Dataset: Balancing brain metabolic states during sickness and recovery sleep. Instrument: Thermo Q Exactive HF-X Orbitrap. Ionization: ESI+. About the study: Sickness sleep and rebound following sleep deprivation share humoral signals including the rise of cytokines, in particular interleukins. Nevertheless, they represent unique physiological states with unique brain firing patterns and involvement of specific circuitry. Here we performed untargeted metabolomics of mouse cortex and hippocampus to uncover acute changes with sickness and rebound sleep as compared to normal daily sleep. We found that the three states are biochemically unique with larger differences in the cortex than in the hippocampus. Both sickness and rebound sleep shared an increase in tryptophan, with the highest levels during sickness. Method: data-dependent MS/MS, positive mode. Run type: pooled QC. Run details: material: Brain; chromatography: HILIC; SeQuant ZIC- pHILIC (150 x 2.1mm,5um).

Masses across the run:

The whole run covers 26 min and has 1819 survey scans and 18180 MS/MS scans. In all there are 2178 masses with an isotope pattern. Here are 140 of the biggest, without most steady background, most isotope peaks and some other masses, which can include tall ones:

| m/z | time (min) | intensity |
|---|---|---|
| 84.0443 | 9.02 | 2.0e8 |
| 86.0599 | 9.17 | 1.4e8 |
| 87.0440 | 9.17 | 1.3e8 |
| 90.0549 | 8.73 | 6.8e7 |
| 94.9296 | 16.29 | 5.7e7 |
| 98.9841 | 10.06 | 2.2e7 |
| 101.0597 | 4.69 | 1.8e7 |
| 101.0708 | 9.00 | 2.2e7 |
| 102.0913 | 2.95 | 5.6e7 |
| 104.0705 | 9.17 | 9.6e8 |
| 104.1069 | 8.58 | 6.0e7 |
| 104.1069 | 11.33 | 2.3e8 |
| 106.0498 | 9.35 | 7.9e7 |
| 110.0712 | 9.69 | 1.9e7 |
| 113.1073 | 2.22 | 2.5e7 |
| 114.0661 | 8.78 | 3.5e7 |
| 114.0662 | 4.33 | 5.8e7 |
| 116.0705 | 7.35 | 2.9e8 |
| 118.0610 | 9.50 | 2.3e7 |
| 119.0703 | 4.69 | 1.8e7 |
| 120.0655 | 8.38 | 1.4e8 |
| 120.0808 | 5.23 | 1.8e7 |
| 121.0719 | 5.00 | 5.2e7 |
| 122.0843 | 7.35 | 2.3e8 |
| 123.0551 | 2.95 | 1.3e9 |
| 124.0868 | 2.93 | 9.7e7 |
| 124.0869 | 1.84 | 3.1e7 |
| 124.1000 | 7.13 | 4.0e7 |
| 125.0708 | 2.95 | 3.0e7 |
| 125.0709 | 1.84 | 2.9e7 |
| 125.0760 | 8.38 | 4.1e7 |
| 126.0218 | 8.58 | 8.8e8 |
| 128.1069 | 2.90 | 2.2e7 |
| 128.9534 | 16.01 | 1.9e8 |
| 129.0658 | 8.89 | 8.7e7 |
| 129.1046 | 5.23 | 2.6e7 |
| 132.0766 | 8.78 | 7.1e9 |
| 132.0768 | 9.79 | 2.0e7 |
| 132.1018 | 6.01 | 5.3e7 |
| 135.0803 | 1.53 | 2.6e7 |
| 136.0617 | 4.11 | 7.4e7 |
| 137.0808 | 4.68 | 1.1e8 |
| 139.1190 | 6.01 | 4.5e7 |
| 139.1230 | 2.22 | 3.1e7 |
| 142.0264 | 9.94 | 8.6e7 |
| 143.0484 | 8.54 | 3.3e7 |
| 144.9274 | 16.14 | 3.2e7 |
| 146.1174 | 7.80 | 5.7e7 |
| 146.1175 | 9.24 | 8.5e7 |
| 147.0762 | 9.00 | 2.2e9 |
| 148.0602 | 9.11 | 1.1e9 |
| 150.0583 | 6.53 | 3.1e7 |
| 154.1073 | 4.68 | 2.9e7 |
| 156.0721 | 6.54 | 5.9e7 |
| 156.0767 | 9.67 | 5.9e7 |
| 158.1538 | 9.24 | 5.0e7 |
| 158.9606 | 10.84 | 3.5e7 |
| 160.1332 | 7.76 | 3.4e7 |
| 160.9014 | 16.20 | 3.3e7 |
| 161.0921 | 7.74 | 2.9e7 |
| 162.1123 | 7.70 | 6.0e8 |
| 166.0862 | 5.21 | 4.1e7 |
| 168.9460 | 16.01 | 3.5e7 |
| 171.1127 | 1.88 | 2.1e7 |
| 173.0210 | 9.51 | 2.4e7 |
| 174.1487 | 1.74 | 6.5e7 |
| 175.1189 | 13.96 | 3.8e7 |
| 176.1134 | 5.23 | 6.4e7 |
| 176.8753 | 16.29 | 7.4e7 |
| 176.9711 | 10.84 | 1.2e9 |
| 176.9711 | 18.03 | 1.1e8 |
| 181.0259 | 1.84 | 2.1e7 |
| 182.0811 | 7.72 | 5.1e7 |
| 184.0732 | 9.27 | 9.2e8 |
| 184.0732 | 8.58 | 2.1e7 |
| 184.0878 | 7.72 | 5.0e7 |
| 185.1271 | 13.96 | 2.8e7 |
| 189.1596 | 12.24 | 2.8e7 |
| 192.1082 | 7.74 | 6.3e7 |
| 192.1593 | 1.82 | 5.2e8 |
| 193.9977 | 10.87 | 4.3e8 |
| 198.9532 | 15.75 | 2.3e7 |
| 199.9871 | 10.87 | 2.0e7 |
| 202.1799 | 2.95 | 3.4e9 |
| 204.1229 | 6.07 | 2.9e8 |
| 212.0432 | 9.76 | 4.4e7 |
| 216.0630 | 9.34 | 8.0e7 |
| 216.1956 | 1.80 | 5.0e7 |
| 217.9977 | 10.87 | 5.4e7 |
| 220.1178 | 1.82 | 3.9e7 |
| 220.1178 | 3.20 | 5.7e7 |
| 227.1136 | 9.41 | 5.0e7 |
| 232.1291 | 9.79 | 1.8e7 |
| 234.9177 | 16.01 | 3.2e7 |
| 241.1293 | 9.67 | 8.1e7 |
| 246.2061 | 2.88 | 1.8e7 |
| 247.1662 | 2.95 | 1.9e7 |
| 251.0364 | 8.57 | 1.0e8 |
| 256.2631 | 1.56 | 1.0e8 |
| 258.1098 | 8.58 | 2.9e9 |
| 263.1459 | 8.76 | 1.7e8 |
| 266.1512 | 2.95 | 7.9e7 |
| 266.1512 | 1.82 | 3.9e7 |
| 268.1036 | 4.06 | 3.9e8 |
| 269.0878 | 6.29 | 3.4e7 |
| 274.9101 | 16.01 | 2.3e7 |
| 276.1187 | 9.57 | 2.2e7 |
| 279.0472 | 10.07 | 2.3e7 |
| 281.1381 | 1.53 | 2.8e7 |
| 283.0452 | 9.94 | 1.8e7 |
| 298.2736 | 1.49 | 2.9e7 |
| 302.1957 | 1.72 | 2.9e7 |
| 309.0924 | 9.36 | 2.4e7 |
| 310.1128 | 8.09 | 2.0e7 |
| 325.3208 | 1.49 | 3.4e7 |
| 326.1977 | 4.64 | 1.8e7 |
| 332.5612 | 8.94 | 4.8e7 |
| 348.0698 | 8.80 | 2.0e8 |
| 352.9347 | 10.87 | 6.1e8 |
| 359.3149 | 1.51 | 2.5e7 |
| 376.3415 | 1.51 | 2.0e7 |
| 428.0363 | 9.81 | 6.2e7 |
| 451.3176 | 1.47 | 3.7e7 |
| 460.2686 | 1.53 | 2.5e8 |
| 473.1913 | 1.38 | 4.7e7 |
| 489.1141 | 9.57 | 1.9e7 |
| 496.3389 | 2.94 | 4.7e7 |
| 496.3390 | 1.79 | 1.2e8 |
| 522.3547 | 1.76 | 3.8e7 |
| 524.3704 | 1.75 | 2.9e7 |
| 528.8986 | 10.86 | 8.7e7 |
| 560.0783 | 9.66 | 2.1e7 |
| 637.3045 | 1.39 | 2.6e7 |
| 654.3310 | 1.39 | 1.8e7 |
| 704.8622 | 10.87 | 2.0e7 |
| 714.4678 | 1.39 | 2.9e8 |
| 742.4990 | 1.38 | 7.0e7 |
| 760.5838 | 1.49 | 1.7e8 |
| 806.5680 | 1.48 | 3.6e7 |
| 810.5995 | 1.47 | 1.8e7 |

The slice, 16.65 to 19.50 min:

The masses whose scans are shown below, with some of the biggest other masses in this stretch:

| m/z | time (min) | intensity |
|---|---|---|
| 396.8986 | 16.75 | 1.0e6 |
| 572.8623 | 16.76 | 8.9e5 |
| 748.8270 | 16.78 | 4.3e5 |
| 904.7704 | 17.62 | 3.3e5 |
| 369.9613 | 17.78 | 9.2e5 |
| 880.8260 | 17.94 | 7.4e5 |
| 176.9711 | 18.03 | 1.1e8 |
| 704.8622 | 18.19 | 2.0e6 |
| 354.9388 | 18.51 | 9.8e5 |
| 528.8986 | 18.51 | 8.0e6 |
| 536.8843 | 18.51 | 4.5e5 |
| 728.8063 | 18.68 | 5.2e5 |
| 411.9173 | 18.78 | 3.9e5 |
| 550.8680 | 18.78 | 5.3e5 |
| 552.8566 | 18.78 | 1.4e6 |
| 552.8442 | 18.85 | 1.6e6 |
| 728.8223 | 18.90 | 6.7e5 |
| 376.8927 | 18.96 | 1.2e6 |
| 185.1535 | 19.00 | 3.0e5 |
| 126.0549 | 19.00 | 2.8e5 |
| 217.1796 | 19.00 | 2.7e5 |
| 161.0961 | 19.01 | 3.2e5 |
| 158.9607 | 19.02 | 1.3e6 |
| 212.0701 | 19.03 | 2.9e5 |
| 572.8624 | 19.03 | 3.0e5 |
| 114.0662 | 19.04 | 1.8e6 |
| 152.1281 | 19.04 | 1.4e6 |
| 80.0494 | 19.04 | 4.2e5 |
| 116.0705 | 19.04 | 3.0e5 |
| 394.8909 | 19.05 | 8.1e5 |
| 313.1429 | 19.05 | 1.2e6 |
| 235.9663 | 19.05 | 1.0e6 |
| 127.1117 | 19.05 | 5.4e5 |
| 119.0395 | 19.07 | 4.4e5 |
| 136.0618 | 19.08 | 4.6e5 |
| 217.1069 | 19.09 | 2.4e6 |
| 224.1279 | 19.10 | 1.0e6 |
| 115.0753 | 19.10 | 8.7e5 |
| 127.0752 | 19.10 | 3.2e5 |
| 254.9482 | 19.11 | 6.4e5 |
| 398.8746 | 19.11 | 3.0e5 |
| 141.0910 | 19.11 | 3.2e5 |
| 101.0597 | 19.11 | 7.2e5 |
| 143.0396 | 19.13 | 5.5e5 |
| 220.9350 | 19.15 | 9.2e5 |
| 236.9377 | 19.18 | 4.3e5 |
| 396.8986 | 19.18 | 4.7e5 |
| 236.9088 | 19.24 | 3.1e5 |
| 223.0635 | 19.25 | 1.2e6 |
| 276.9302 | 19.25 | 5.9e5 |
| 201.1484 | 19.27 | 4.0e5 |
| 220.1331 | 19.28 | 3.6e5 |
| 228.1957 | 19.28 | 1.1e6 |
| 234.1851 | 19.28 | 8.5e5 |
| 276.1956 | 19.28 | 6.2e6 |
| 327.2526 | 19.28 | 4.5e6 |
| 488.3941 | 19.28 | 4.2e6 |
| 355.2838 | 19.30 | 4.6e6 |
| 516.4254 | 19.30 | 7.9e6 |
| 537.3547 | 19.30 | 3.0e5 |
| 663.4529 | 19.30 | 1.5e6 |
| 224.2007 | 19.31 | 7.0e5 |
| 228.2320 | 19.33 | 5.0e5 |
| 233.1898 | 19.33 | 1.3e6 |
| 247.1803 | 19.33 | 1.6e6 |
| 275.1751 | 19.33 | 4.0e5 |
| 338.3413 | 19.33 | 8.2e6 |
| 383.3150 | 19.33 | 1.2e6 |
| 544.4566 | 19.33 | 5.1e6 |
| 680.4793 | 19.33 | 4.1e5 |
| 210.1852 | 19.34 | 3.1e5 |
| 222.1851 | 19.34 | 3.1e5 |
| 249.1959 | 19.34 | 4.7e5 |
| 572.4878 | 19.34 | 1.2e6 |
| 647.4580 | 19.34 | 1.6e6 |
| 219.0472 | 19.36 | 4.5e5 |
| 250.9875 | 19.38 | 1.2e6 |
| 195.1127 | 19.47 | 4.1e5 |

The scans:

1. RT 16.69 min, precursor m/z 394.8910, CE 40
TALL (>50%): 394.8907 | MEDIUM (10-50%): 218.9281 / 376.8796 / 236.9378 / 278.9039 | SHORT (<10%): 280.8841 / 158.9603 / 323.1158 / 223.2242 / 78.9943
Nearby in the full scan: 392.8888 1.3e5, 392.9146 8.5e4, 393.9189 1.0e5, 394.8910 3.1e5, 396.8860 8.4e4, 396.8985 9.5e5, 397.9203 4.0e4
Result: Reads as inorganic or metal-containing ion.

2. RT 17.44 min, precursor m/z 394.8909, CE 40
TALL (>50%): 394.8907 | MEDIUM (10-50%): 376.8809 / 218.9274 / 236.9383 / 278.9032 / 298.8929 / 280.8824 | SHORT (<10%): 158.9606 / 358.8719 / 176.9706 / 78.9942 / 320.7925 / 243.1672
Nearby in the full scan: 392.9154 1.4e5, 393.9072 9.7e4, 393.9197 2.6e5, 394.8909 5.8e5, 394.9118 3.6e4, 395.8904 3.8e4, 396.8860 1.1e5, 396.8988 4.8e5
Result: Reads as inorganic or metal-containing ion.

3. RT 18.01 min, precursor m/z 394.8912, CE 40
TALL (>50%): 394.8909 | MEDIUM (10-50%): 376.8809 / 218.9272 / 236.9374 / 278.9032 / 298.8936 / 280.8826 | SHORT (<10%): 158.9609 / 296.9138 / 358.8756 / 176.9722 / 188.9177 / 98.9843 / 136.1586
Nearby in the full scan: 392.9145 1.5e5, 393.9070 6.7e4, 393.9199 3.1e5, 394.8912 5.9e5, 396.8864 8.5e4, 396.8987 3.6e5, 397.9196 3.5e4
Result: Reads as inorganic or metal-containing ion.

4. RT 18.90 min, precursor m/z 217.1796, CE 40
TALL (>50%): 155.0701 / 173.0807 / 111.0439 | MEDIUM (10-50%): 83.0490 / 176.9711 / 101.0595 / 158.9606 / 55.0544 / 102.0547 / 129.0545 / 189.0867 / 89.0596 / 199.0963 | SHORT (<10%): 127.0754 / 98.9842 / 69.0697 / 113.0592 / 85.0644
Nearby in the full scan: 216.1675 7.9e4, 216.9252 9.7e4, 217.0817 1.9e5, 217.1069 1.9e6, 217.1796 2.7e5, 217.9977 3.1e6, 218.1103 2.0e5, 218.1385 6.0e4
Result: C12H25O3+; most likely C12H24O3 as [M+H]+. No structure assigned. Some main peaks are unassigned, so the spectrum may be mixed. The spectrum may be mixed.

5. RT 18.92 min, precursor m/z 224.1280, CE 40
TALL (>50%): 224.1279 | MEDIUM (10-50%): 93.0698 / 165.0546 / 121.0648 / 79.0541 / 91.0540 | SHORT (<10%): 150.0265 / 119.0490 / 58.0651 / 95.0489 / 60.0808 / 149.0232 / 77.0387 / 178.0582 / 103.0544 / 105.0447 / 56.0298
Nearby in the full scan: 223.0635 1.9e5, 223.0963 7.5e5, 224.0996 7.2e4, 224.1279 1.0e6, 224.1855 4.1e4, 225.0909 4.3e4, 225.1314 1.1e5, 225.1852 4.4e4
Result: The ion is C12H18NO3+.
Assigned peaks: 224.1279 precursor | 165.0546 C9H9O3+ (loss of C3H9N) | 121.0648 C8H9O+ (loss of C4H9NO2) | 119.0490 C8H7O+ (loss of C4H11NO2) | 95.0489 C6H7O+ (loss of C6H11NO2) | 93.0698 C7H9+ (loss of C5H9NO3) | 91.0540 C7H7+ (loss of C5H11NO3) | 79.0541 C6H7+ (loss of C6H11NO3) | 77.0387 C6H5+ (loss of C6H13NO3) | 60.0808 C3H10N+ (loss of C9H8O3) | 58.0651 C3H8N+ (loss of C9H10O3)
Structure candidates for C12H18NO3 [M]+, most likely first: 10% tyrosine betaine, C[N+](C)(C)C(Cc1ccc(O)cc1)C(=O)O | 5% C[N+](C)(C)CC(OC(=O)O)c1ccccc1 (in silico) | 85% none of these

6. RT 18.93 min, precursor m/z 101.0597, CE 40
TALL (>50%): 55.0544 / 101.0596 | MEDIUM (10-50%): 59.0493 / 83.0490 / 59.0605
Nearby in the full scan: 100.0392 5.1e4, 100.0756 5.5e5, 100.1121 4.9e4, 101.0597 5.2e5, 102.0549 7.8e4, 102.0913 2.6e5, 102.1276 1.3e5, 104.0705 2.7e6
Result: C5H9O2+; most likely C5H8O2 as [M+H]+. No structure assigned. Class: Lactones.
Assigned peaks: 101.0596 precursor | 83.0490 C5H7O+ (loss of H2O) | 59.0493 C3H7O+ (loss of C2H2O) | 55.0544 C4H7+ (loss of CH2O2)
Structure candidates for C5H8O2 [M+H]+, most likely first: 27% Gamma-Valerolactone, CC1CCC(=O)O1 | 4% 4-ethyloxetan-2-one, CCC1CC(=O)O1 | 4% 5-valerolactone, O=C1CCCCO1 | 4% pent-2-enoic acid, CCC=CC(=O)O | 61% none of these

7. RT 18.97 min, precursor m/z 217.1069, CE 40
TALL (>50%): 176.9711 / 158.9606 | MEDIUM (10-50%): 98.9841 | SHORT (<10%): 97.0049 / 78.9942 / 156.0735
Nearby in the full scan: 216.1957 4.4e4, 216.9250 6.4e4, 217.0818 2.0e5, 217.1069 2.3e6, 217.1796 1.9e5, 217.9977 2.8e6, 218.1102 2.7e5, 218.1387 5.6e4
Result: Reads as inorganic or metal-containing ion.

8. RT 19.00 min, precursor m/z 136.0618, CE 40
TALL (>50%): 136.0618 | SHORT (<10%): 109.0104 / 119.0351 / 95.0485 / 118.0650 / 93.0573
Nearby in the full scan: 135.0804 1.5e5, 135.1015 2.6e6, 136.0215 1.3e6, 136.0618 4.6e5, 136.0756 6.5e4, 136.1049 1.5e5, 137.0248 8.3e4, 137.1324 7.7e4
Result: The ion is C5H6N5+. The spectrum may be mixed.

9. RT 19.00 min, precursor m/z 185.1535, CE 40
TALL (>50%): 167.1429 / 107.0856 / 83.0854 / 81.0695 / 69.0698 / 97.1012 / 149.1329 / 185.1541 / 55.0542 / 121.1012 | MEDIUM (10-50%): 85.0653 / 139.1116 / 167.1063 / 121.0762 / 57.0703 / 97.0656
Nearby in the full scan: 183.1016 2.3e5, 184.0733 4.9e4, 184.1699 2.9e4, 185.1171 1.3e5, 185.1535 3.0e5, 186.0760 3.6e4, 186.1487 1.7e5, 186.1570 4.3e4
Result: C11H21O2+; most likely C11H20O2 as [M+H]+. No structure assigned. Class: Lactones.
Assigned peaks: 185.1541 precursor | 167.1429 C11H19O+ (loss of H2O) | 149.1329 C11H17+ (loss of 2 H2O) | 139.1116 C9H15O+ (loss of C2H6O) | 121.1012 C9H13+ | 107.0856 C8H11+ | 97.1012 C7H13+ (loss of C4H8O2) | 97.0656 C6H9O+ (loss of C5H12O) | 85.0653 C5H9O+ (loss of C6H12O) | 83.0854 C6H11+ (loss of C5H10O2) | 81.0695 C6H9+ (loss of C5H12O2) | 69.0698 C5H9+ (loss of C6H12O2) | 57.0703 C4H9+ (loss of C7H12O2) | 55.0542 C4H7+ (loss of C7H14O2)

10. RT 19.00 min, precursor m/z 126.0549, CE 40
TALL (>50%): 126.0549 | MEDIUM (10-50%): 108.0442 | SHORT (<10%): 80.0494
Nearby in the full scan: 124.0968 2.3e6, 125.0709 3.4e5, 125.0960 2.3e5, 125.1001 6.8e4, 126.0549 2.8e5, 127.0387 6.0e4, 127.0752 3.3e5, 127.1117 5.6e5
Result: C6H8NO2+; most likely C6H7NO2 as [M+H]+. No structure assigned.
Assigned peaks: 126.0549 precursor | 108.0442 C6H6NO+ (loss of H2O) | 80.0494 C5H6N+ (loss of CH2O2)

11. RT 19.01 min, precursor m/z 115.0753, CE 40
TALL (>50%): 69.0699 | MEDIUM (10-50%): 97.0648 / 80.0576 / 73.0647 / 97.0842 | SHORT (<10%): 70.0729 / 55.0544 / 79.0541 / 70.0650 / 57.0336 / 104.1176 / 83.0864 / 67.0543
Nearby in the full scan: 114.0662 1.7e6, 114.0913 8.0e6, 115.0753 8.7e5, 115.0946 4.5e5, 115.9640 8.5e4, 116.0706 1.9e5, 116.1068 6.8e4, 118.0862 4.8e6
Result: C6H11O2+; most likely C6H10O2 as [M+H]+. No structure assigned. Class: Lactones.
Assigned peaks: 97.0648 C6H9O+ (loss of H2O) | 79.0541 C6H7+ (loss of 2 H2O) | 73.0647 C4H9O+ (loss of C2H2O) | 69.0699 C5H9+ (loss of CH2O2) | 67.0543 C5H7+ (loss of CH4O2) | 57.0336 C3H5O+ (loss of C3H6O) | 55.0544 C4H7+ (loss of C2H4O2)

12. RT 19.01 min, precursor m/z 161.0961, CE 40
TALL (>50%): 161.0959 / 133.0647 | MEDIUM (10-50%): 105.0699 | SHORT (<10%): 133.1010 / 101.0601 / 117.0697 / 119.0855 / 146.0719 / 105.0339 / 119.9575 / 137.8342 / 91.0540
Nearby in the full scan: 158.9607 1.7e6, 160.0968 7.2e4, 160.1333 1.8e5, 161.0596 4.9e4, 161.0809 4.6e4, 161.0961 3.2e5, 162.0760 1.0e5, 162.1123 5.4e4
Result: The ion is C11H13O+.
Assigned peaks: 161.0959 precursor | 146.0719 C10H10O+• | 133.1010 C10H13+ (loss of CO) | 133.0647 C9H9O+ (loss of C2H4) | 119.0855 C9H11+ (loss of C2H2O) | 117.0697 C9H9+ (loss of C2H4O) | 105.0699 C8H9+ (loss of C3H4O) | 105.0339 C7H5O+ (loss of C4H8) | 91.0540 C7H7+ (loss of C4H6O)

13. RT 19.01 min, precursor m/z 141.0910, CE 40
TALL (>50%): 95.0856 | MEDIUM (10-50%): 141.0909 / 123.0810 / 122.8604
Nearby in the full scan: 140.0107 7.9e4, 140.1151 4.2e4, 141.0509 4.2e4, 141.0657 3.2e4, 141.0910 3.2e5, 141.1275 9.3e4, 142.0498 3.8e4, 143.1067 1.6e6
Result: The ion is C8H13O2+.
Assigned peaks: 141.0909 precursor | 123.0810 C8H11O+ (loss of H2O) | 95.0856 C7H11+ (loss of CH2O2)

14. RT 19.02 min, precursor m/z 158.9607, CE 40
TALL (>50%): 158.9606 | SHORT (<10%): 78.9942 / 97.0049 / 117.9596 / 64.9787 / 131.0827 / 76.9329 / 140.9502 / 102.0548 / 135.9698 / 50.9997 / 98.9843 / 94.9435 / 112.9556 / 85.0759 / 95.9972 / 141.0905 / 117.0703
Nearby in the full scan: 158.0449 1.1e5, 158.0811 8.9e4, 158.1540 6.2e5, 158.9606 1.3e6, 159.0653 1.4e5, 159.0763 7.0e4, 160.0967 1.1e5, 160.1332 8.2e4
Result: The ion is CH5O5P2+. Another ion of the same compound would help confirm this.

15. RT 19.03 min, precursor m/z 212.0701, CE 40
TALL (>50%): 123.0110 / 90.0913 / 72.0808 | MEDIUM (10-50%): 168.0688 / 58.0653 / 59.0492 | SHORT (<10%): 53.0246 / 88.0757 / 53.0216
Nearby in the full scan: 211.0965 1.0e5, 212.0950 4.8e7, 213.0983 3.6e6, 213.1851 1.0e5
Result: Fragments with one fitting formula: 90.0913 C4H12NO+, 88.0757 C4H10NO+, 72.0808 C4H10N+, 59.0492 C3H7O+, 58.0653 C3H8N+. No formula scored well. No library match. The spectrum may be mixed.

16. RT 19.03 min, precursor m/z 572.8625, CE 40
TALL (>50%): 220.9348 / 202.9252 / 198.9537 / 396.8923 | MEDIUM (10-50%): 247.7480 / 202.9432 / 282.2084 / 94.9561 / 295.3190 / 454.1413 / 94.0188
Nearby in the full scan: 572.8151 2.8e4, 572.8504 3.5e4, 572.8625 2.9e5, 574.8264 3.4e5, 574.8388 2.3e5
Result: Reads as inorganic or metal-containing ion.

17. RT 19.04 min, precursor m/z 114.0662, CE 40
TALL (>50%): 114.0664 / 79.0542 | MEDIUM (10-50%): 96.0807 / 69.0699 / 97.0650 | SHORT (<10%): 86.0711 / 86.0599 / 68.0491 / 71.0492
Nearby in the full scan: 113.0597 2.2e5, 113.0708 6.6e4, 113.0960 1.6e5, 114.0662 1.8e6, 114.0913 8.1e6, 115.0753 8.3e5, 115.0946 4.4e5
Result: The ion is C4H8N3O+. A better scan would help confirm this. The spectrum may be mixed.

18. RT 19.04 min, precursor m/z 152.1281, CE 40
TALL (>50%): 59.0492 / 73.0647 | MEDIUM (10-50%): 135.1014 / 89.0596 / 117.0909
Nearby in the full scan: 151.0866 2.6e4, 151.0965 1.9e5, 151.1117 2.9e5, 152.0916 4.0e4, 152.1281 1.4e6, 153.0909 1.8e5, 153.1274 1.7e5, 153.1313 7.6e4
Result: C6H18NO3+; most likely C6H14O3 as [M+NH4]+. No structure assigned. Class: Organooxygen compounds.
Assigned peaks: 135.1014 C6H15O3+ (loss of NH3) | 117.0909 C6H13O2+ (loss of H2O + NH3) | 89.0596 C4H9O2+ | 73.0647 C4H9O+ | 59.0492 C3H7O+

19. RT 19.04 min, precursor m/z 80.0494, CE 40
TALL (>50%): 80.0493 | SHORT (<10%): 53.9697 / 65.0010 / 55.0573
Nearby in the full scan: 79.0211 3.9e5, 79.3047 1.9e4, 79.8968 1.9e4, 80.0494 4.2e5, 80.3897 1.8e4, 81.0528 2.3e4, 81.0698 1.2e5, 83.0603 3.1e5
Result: Best ion formula, uncertain: C5H6N+.

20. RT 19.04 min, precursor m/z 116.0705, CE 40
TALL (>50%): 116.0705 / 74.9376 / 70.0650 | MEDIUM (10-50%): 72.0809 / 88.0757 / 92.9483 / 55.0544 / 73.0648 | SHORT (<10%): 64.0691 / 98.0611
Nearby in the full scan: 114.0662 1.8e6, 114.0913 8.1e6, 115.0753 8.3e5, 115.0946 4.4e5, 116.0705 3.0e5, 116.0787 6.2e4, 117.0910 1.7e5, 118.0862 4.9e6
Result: The ion is C5H10NO2+.
Assigned peaks: 116.0705 precursor | 88.0757 C4H10NO+ (loss of CO) | 73.0648 C4H9O+ (loss of HNCO) | 72.0809 C4H10N+ (loss of CO2) | 70.0650 C4H8N+ (loss of CH2O2) | 55.0544 C4H7+ (loss of CH3NO2)

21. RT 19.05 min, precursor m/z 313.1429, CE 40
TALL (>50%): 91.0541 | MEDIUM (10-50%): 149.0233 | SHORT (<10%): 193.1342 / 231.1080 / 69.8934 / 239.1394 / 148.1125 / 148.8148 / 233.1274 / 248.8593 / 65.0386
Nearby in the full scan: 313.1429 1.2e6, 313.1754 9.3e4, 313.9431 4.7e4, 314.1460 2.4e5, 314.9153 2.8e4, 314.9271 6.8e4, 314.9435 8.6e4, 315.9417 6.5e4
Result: [M+H]+ of C19H20O4; probably Benzyl butyl phthalate, CCCCOC(=O)c1ccccc1C(=O)OCc1ccccc1 or a near isomer. Class: Benzene and substituted derivatives.
Assigned peaks: 149.0233 C8H5O3+ (loss of C11H16O) | 91.0541 C7H7+

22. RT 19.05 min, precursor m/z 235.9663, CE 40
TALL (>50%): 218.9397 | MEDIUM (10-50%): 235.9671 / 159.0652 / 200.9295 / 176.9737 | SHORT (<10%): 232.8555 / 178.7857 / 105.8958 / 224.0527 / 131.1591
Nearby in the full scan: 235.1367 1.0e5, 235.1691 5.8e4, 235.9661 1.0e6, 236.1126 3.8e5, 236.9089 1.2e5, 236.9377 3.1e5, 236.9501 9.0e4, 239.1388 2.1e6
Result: Reads as inorganic or metal-containing ion.

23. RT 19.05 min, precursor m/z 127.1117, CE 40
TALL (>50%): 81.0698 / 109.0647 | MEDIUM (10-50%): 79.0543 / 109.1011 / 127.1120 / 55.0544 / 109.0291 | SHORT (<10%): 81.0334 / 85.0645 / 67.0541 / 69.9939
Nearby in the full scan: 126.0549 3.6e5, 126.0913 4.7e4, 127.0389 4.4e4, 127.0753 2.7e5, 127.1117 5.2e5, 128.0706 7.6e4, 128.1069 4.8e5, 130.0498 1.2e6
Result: C8H15O+; most likely C8H14O as [M+H]+. No structure assigned.
Assigned peaks: 127.1120 precursor | 109.1011 C8H13+ (loss of H2O) | 85.0645 C5H9O+ (loss of C3H6) | 81.0698 C6H9+ (loss of C2H6O) | 79.0543 C6H7+ | 67.0541 C5H7+ (loss of C3H8O) | 55.0544 C4H7+ (loss of C4H8O)

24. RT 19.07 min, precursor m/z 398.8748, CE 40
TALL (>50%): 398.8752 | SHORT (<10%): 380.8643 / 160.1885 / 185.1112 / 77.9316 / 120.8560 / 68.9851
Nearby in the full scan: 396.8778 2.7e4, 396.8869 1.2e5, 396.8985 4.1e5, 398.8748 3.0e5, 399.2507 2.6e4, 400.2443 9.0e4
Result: Reads as inorganic or metal-containing ion.

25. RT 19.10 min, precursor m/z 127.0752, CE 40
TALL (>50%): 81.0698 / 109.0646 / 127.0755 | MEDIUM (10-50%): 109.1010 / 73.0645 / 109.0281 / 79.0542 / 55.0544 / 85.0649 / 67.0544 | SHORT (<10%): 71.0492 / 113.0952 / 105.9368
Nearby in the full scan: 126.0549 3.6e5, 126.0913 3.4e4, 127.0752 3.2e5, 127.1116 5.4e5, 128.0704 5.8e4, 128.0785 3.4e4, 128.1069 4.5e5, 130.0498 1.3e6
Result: C7H11O2+; most likely C7H10O2 as [M+H]+. No structure assigned. The spectrum may be mixed.
Assigned peaks: 127.0755 precursor | 109.0646 C7H9O+ (loss of H2O) | 85.0649 C5H9O+ (loss of C2H2O) | 81.0698 C6H9+ (loss of CH2O2) | 79.0542 C6H7+ (loss of CH4O2) | 73.0645 C4H9O+ (loss of C3H2O) | 71.0492 C4H7O+ (loss of C3H4O) | 67.0544 C5H7+ (loss of C2H4O2) | 55.0544 C4H7+ (loss of C3H4O2)

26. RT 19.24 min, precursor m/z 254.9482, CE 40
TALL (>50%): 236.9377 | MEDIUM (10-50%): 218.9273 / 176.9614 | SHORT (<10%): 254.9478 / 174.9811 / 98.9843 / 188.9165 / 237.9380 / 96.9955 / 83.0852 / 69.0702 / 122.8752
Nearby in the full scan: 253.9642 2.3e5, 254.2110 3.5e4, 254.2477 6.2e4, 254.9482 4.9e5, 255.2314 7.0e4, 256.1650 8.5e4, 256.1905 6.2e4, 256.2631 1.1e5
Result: Reads as inorganic or metal-containing ion.

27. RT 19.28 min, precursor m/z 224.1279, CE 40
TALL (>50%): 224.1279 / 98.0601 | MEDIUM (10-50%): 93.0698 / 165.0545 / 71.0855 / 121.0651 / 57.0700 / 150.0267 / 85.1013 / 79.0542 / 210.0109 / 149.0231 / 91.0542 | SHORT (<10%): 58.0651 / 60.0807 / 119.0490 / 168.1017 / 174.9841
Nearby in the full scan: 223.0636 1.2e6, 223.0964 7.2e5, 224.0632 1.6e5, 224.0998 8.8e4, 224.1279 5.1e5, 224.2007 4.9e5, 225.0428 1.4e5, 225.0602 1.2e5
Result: Best ion formula, uncertain: C12H18NO3+. The spectrum may be mixed.
Assigned peaks: 224.1279 precursor | 168.1017 C9H14NO2+ (loss of C3H4O) | 165.0545 C9H9O3+ (loss of C3H9N) | 121.0651 C8H9O+ (loss of C4H9NO2) | 119.0490 C8H7O+ (loss of C4H11NO2) | 98.0601 C5H8NO+ (loss of C7H10O2) | 93.0698 C7H9+ (loss of C5H9NO3) | 91.0542 C7H7+ (loss of C5H11NO3) | 85.1013 C6H13+ (loss of C6H5NO3) | 79.0542 C6H7+ (loss of C6H11NO3) | 71.0855 C5H11+ (loss of C7H7NO3) | 60.0807 C3H10N+ (loss of C9H8O3) | 58.0651 C3H8N+ (loss of C9H10O3) | 57.0700 C4H9+ (loss of C8H9NO3)

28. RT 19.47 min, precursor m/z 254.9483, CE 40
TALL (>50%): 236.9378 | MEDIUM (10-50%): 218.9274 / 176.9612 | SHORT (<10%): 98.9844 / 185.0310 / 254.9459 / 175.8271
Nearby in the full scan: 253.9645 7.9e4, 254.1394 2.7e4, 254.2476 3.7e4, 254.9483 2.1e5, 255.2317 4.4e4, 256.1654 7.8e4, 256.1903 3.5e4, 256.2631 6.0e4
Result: Reads as inorganic or metal-containing ion.

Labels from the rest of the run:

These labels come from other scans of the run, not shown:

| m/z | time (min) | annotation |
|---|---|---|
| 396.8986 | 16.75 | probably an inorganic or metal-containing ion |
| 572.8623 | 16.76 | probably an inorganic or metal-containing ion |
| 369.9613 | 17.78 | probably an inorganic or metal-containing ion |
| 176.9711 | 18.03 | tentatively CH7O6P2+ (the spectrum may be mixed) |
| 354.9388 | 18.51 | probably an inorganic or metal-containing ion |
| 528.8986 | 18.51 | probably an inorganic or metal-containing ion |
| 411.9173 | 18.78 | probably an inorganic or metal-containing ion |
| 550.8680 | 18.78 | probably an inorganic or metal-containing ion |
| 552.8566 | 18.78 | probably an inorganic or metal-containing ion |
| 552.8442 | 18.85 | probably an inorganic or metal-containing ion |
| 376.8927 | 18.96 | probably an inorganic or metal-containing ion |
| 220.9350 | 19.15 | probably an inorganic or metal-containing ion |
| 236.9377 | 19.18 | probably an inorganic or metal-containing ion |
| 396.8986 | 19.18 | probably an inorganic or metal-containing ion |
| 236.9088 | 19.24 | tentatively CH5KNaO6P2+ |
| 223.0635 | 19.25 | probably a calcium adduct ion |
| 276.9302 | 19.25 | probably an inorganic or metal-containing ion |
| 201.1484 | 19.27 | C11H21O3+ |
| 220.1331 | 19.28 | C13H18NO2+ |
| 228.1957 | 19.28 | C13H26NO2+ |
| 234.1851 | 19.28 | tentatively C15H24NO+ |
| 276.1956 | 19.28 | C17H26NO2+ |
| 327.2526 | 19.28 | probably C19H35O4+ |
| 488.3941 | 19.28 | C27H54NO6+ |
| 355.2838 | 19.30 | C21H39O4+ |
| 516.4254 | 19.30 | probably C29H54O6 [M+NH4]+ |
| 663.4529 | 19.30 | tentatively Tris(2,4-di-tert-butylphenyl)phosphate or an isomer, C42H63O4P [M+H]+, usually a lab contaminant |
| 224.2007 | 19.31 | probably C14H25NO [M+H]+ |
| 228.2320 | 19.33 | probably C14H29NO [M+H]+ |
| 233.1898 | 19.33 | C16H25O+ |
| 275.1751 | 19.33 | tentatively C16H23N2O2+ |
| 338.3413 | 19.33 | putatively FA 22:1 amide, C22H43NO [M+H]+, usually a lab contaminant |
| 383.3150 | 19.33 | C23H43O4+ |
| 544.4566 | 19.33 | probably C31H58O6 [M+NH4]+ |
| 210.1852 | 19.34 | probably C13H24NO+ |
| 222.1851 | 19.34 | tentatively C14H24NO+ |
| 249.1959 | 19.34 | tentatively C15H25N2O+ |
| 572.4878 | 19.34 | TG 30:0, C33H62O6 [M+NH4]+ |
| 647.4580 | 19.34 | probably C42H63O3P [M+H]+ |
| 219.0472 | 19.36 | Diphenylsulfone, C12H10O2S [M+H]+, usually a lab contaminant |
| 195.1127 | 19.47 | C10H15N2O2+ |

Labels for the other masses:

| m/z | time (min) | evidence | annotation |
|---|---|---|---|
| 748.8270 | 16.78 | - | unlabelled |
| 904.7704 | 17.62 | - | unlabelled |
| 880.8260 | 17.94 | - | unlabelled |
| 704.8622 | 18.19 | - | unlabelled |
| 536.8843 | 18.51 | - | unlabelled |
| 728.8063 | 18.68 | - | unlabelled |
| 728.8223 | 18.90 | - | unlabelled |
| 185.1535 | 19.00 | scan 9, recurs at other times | probably C11H20O2 [M+H]+ (perhaps background, or a peak's tail) |
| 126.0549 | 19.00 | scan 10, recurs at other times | probably C6H7NO2 [M+H]+ (perhaps background, or a peak's tail) |
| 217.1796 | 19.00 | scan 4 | probably C12H24O3 [M+H]+ (the spectrum may be mixed) |
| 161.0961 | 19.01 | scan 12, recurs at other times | C11H13O+ (perhaps background, or a peak's tail) |
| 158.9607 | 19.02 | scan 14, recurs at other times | probably CH5O5P2+ (perhaps background, or a peak's tail) |
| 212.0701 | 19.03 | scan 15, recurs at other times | unlabelled (perhaps background, or a peak's tail) |
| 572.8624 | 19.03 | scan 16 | probably an inorganic or metal-containing ion |
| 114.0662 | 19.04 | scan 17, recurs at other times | probably C4H8N3O+ (the spectrum may be mixed) (perhaps background, or a peak's tail) |
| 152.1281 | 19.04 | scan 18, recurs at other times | probably C6H14O3 [M+NH4]+ (perhaps background, or a peak's tail) |
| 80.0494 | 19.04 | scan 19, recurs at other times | tentatively C5H6N+ (perhaps background, or a peak's tail) |
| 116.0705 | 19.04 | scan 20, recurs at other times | C5H10NO2+ (perhaps background, or a peak's tail) |
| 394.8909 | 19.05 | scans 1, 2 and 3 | probably an inorganic or metal-containing ion |
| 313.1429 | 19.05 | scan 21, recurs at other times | likely Benzyl butyl phthalate or an isomer, C19H20O4 [M+H]+, usually a lab contaminant (perhaps background, or a peak's tail) |
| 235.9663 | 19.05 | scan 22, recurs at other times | probably an inorganic or metal-containing ion (perhaps background, or a peak's tail) |
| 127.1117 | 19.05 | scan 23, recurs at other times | probably C8H14O [M+H]+ (perhaps background, or a peak's tail) |
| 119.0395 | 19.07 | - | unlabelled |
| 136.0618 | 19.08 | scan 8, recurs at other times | probably C5H6N5+ (the spectrum may be mixed) (perhaps background, or a peak's tail) |
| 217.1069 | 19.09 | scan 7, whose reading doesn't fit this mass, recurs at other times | unlabelled (perhaps background, or a peak's tail) |
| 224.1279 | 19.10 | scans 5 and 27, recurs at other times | C12H18NO3+ (perhaps background, or a peak's tail) |
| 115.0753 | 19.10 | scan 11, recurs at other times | probably C6H10O2 [M+H]+ (perhaps background, or a peak's tail) |
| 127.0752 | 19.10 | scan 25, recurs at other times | probably C7H10O2 [M+H]+ (the spectrum may be mixed) (perhaps background, or a peak's tail) |
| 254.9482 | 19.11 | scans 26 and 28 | probably an inorganic or metal-containing ion |
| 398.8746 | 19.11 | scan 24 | probably an inorganic or metal-containing ion |
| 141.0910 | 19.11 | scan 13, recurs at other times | C8H13O2+ (perhaps background, or a peak's tail) |
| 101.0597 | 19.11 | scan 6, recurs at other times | probably C5H8O2 [M+H]+ (perhaps background, or a peak's tail) |
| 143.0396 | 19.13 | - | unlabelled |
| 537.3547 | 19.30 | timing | probably [M+K]+ of the molecule that gives 516.4254 (C29H54O6) |
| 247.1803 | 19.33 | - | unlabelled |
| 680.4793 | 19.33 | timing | probably [M+NH4]+ of the molecule that gives 663.4529 (tentatively Tris(2,4-di-tert-butylphenyl)phosphate or an isomer), usually a lab contaminant |
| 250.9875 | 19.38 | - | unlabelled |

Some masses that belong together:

- At 19.30 min, 2 masses probably come from one molecule, tentatively Tris(2,4-di-tert-butylphenyl)phosphate or an isomer (C42H63O4P), usually a lab contaminant: 663.4529 [M+H]+ and 680.4793 [M+NH4]+.
- At 19.30 min, 2 masses probably come from one molecule, C29H54O6: 516.4254 [M+NH4]+ and 537.3547 [M+K]+.